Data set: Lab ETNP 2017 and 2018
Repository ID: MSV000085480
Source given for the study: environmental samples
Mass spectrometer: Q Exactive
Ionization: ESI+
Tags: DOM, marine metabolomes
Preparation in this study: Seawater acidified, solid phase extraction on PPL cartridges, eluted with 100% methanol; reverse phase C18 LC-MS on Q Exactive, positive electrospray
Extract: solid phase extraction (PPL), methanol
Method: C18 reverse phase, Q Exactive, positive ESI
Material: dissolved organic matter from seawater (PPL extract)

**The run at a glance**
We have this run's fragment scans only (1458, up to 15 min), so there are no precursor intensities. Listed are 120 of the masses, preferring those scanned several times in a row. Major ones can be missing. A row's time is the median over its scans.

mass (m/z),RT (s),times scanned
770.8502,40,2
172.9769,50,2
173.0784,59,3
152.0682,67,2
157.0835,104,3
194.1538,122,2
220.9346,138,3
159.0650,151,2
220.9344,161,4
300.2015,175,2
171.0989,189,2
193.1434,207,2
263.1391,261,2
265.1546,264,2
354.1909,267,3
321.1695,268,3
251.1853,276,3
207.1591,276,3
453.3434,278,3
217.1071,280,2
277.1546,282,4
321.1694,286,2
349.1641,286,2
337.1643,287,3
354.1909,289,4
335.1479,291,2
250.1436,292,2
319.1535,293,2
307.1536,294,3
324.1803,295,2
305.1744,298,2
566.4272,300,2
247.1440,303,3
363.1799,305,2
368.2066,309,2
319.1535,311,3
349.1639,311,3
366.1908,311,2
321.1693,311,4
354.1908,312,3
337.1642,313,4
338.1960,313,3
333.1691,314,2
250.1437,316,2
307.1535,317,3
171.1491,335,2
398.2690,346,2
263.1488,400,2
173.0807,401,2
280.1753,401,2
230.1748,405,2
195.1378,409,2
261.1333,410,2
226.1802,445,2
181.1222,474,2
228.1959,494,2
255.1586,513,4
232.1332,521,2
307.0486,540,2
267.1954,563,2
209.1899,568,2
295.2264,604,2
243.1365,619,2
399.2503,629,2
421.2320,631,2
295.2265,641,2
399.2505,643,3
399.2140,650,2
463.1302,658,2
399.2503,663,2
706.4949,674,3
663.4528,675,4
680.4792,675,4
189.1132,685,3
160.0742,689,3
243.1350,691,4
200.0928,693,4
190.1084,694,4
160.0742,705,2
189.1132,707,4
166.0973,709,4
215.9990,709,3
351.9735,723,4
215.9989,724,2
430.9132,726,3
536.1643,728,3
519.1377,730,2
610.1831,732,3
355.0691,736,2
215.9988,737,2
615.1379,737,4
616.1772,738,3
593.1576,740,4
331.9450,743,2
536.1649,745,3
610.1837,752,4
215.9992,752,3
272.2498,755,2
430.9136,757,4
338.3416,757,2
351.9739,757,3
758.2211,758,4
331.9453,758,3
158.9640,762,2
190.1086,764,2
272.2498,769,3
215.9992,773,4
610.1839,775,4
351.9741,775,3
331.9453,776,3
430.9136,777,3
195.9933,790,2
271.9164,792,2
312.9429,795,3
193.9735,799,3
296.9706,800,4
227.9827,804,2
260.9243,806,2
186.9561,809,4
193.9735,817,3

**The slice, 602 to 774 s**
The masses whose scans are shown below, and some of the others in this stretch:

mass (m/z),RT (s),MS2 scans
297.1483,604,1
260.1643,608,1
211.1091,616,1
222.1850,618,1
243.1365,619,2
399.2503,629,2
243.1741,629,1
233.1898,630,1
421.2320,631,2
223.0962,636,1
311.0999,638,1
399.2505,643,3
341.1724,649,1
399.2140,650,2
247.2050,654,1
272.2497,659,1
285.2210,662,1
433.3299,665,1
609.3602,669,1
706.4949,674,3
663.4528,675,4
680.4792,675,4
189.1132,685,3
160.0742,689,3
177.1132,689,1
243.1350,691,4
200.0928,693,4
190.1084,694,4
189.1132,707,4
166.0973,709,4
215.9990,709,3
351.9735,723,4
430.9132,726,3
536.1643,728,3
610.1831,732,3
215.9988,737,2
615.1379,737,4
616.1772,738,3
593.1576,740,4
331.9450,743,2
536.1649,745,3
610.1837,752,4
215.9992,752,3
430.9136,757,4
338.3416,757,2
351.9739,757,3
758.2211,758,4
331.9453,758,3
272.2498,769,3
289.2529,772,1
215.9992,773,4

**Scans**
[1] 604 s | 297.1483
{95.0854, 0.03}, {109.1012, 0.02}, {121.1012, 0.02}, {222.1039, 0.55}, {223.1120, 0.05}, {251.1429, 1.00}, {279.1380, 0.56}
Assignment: Composition C19H21O3+; not identified further. Confidence 1.00.
Peak formulas, by exact mass:
  222.1039 C16H14O+•
  223.1120 C16H15O+ loss of C3H6O2
  251.1429 C18H19O+ loss of CH2O2
  279.1380 C19H19O2+ loss of H2O

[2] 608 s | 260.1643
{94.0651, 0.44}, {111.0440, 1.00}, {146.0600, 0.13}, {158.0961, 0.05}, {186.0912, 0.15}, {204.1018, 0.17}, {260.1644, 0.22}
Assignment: Composition C16H22NO2+; not identified further. Confidence 0.99. Likely class: Benzene and substituted derivatives.
Peak formulas, by exact mass:
  94.0651 C6H8N+ loss of C10H14O2
  111.0440 C6H7O2+ loss of C10H15N
  146.0600 C9H8NO+ loss of C7H14O
  158.0961 C11H12N+ loss of C5H10O2
  186.0912 C12H12NO+ loss of C4H10O
  204.1018 C12H14NO2+ loss of C4H8
  260.1644 C16H22NO2+ (precursor)

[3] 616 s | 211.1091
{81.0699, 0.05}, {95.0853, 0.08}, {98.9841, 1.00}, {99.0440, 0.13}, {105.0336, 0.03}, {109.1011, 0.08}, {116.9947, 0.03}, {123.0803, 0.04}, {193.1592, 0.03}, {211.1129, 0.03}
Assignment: Likely formula C8H19O4P ([M+H]+, ion C8H20O4P+). Confidence 0.80.
Peak formulas, by exact mass:
  81.0699 C6H9+
  95.0853 C7H11+
  98.9841 H4O4P+ loss of C8H16
  109.1011 C8H13+

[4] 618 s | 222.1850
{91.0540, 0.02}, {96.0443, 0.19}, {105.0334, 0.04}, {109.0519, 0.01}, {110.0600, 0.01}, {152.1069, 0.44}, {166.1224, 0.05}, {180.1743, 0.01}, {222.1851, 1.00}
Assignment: Likely formula C14H23NO ([M+H]+, ion C14H24NO+). Confidence 0.88.
Peak formulas, by exact mass:
  96.0443 C5H6NO+ loss of C9H18
  105.0334 C7H5O+
  152.1069 C9H14NO+ loss of C5H10
  166.1224 C10H16NO+ loss of C4H8
  222.1851 C14H24NO+ (precursor)

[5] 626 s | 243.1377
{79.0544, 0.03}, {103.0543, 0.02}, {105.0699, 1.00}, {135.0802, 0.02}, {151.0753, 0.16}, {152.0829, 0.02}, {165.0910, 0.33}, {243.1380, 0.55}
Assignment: Composition C16H19O2+; not identified further. Confidence 1.00. Likely class: Stilbenes.
Peak formulas, by exact mass:
  105.0699 C8H9+ loss of C8H10O2
  151.0753 C9H11O2+ loss of C7H8
  165.0910 C10H13O2+ loss of C6H6
  243.1380 C16H19O2+ (precursor)

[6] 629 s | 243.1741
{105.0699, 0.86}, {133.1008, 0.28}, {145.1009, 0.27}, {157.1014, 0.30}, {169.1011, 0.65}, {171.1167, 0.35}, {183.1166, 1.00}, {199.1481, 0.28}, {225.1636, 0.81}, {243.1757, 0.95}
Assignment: Composition C17H23O+; not identified further. Confidence 1.00.
Structure candidates, most likely first:
  falcarindiol, C=CC(O)C#CC#CC(O)C=CCCCCCCC as [M+H-H2O]+ (10%)
  1,1,4a,6-tetramethyl-2,3,4,9a-tetrahydrofluoren-9-one, Cc1ccc2c(c1)C1(C)CCCC(C)(C)C1C2=O as [M+H]+ (5%)
  other (85%)
Peak formulas, by exact mass:
  105.0699 C8H9+ loss of C9H14O
  133.1008 C10H13+ loss of C7H10O
  145.1009 C11H13+ loss of C6H10O
  157.1014 C12H13+ loss of C5H10O
  169.1011 C13H13+ loss of C4H10O
  171.1167 C13H15+ loss of C4H8O
  183.1166 C14H15+ loss of C3H8O
  199.1481 C15H19+ loss of C2H4O
  225.1636 C17H21+ loss of H2O
  243.1757 C17H23O+ (precursor)

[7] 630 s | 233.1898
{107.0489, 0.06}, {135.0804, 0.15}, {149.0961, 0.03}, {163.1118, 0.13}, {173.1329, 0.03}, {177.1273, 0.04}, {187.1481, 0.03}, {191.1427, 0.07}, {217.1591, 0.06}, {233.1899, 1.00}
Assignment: Composition C16H25O+; not identified further. Another ion of the same compound would help confirm this. Confidence 0.98.
Peak formulas, by exact mass:
  107.0489 C7H7O+ loss of C9H18
  135.0804 C9H11O+ loss of C7H14
  149.0961 C10H13O+ loss of C6H12
  163.1118 C11H15O+ loss of C5H10
  173.1329 C13H17+ loss of C3H8O
  177.1273 C12H17O+ loss of C4H8
  187.1481 C14H19+ loss of C2H6O
  191.1427 C13H19O+ loss of C3H6
  217.1591 C15H21O+ loss of CH4
  233.1899 C16H25O+ (precursor)

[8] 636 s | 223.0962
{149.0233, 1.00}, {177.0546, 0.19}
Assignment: Tentatively Diethyl phthalate, CCOC(=O)c1ccccc1C(=O)OCC (C12H14O4, [M+H]+). Confidence 0.66. Likely class: Benzene and substituted derivatives.
Structure candidates for C12H14O4 [M+H]+, most likely first:
  Diethyl phthalate, CCOC(=O)c1ccccc1C(=O)OCC (66%)
  Monobutyl phthalate, CCCCOC(=O)c1ccccc1C(=O)O (10%)
  other (24%)
Peak formulas, by exact mass:
  149.0233 C8H5O3+ loss of C4H10O
  177.0546 C10H9O3+ loss of C2H6O

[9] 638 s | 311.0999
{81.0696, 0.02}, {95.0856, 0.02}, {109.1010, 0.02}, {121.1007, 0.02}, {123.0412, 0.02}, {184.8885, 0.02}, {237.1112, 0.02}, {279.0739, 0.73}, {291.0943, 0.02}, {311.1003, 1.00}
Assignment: Likely formula C15H13F3N2O2 ([M+H]+, ion C15H14F3N2O2+). Confidence 0.95.
Structure candidates for C15H13F3N2O2 [M+H]+, most likely first:
  COC(=O)c1cccnc1Nc1cccc(C(F)(F)F)c1C (34%)
  other (66%)
Peak formulas, by exact mass:
  279.0739 C14H10F3N2O+ loss of CH4O
  311.1003 C15H14F3N2O2+ (precursor)

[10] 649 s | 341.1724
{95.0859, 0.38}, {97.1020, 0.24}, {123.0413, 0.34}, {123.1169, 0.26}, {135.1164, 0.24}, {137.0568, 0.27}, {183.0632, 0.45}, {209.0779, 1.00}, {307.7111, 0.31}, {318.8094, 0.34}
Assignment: Best ion formula, uncertain: C19H26NaO4+. Confidence 0.80.
Structure candidates for C19H26O4 [M+Na]+, most likely first:
  COc1cc(C2OCC3(CO)C(C)C=C(C)C2C3C)ccc1O (11%)
  4-(4-nonylphenyl)-2,4-dioxobutanoic acid, CCCCCCCCCc1ccc(C(=O)CC(=O)C(=O)O)cc1 (3%)
  other (86%)
Peak formulas, by exact mass:
  95.0859 C7H11+
  97.1020 C7H13+
  123.0413 C5H8NaO2+
  123.1169 C9H15+
  135.1164 C10H15+
  137.0568 C6H10NaO2+
  183.0632 C7H12NaO4+ loss of C12H14
  209.0779 C9H14NaO4+ loss of C10H12

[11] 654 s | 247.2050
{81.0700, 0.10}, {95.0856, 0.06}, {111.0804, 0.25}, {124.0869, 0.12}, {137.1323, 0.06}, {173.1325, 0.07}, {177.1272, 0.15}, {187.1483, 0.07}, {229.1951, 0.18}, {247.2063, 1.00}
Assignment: Likely formula C17H26O ([M+H]+, ion C17H27O+). Confidence 0.93. Likely class: Prenol lipids.
Peak formulas, by exact mass:
  81.0700 C6H9+ loss of C11H18O
  95.0856 C7H11+ loss of C10H16O
  111.0804 C7H11O+ loss of C10H16
  137.1323 C10H17+ loss of C7H10O
  173.1325 C13H17+ loss of C4H10O
  177.1272 C12H17O+ loss of C5H10
  187.1483 C14H19+ loss of C3H8O
  229.1951 C17H25+ loss of H2O
  247.2063 C17H27O+ (precursor)

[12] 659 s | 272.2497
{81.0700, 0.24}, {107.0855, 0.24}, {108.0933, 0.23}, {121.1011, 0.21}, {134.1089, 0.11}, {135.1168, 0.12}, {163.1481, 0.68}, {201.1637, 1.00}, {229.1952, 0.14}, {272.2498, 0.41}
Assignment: No confident match or formula.

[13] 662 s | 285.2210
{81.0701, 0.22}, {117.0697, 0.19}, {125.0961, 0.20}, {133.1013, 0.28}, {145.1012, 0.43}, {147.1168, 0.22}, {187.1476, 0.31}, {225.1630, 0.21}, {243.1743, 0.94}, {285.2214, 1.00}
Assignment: Composition C20H29O+; not identified further. Confidence 0.99. Likely class: Prenol lipids.
Peak formulas, by exact mass:
  81.0701 C6H9+
  117.0697 C9H9+ loss of C11H20O
  125.0961 C8H13O+ loss of C12H16
  133.1013 C10H13+ loss of C10H16O
  145.1012 C11H13+ loss of C9H16O
  147.1168 C11H15+ loss of C9H14O
  187.1476 C14H19+ loss of C6H10O
  225.1630 C17H21+ loss of C3H8O
  243.1743 C17H23O+ loss of C3H6
  285.2214 C20H29O+ (precursor)

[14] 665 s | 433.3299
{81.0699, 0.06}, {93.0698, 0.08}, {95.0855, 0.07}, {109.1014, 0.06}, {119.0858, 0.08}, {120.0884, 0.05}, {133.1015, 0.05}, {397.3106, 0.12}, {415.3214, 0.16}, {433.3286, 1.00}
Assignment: Composition C27H45O4+; not identified further. Confidence 0.90.
Peak formulas, by exact mass:
  81.0699 C6H9+
  93.0698 C7H9+
  95.0855 C7H11+
  109.1014 C8H13+
  119.0858 C9H11+
  133.1015 C10H13+
  397.3106 C27H41O2+ loss of 2 H2O
  415.3214 C27H43O3+ loss of H2O
  433.3286 C27H45O4+ (precursor)

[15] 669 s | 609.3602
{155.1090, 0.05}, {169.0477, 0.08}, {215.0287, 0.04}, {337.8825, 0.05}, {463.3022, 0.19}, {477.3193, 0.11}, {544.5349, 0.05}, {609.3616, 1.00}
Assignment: Losses from the precursor: C5H8O4 to 477.3193, C6H10O4 to 463.3022.

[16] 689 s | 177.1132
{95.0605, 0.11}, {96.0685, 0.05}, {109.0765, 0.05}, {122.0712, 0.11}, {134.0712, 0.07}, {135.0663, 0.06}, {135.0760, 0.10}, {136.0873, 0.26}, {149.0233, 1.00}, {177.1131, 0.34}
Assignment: Likely formula C9H12N4 ([M+H]+, ion C9H13N4+). Some main peaks are unassigned, so the spectrum may be mixed.

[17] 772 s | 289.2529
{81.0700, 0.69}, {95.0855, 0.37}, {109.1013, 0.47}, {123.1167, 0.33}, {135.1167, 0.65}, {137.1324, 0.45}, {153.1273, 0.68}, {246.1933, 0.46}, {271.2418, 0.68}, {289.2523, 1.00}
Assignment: Composition C20H33O+; not identified further. Confidence 1.00.
Peak formulas, by exact mass:
  81.0700 C6H9+
  95.0855 C7H11+ loss of C13H22O
  109.1013 C8H13+ loss of C12H20O
  123.1167 C9H15+ loss of C11H18O
  135.1167 C10H15+ loss of C10H18O
  137.1324 C10H17+ loss of C10H16O
  153.1273 C10H17O+ loss of C10H16
  271.2418 C20H31+ loss of H2O
  289.2523 C20H33O+ (precursor)

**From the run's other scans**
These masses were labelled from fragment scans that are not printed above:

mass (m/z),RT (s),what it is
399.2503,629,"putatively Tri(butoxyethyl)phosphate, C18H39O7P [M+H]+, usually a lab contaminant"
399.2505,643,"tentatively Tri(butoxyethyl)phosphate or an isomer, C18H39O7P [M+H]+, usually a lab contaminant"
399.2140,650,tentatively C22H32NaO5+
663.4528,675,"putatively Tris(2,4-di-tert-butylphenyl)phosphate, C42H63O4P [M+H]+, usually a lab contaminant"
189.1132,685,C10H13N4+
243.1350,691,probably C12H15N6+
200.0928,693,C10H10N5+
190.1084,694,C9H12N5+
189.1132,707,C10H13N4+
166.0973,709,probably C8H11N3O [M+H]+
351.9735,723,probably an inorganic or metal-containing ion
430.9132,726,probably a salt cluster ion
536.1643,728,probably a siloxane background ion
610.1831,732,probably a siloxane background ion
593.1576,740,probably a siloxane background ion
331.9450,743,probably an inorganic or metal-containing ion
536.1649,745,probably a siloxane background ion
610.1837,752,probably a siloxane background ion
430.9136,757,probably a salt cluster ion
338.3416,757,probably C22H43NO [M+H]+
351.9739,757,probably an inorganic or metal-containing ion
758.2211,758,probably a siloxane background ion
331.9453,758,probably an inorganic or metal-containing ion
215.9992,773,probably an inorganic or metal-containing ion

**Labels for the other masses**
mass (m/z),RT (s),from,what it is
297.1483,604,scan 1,C19H21O3+
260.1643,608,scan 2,C16H22NO2+
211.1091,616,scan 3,probably C8H19O4P [M+H]+
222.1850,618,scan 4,probably C14H23NO [M+H]+
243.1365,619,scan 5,C16H19O2+
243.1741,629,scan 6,C17H23O+
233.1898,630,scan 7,probably C16H25O+
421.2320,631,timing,"probably [M+Na]+ of the molecule that gives 399.2503 (putatively Tri(butoxyethyl)phosphate), usually a lab contaminant"
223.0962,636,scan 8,"tentatively Diethyl phthalate, C12H14O4 [M+H]+, usually a lab contaminant"
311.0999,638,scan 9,probably C15H13F3N2O2 [M+H]+
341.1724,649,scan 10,tentatively C19H26NaO4+
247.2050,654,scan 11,probably C17H26O [M+H]+
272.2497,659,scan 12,unknown
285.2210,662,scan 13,C20H29O+
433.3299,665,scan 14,C27H45O4+
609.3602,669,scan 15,unknown
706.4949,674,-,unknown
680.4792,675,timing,"probably [M+NH4]+ of the molecule that gives 663.4528 (putatively Tris(2,4-di-tert-butylphenyl)phosphate), usually a lab contaminant"
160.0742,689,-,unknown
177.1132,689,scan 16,probably C9H12N4 [M+H]+ (the spectrum may be mixed)
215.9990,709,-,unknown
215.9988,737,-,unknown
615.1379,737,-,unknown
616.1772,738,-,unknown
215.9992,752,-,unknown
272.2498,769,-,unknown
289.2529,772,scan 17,C20H33O+

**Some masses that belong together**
- At 629 s, 2 masses probably come from one molecule, putatively Tri(butoxyethyl)phosphate (C18H39O7P), usually a lab contaminant: 399.2503 [M+H]+ and 421.2320 [M+Na]+.
- At 675 s, 2 masses probably come from one molecule, putatively Tris(2,4-di-tert-butylphenyl)phosphate (C42H63O4P), usually a lab contaminant: 663.4528 [M+H]+ and 680.4792 [M+NH4]+.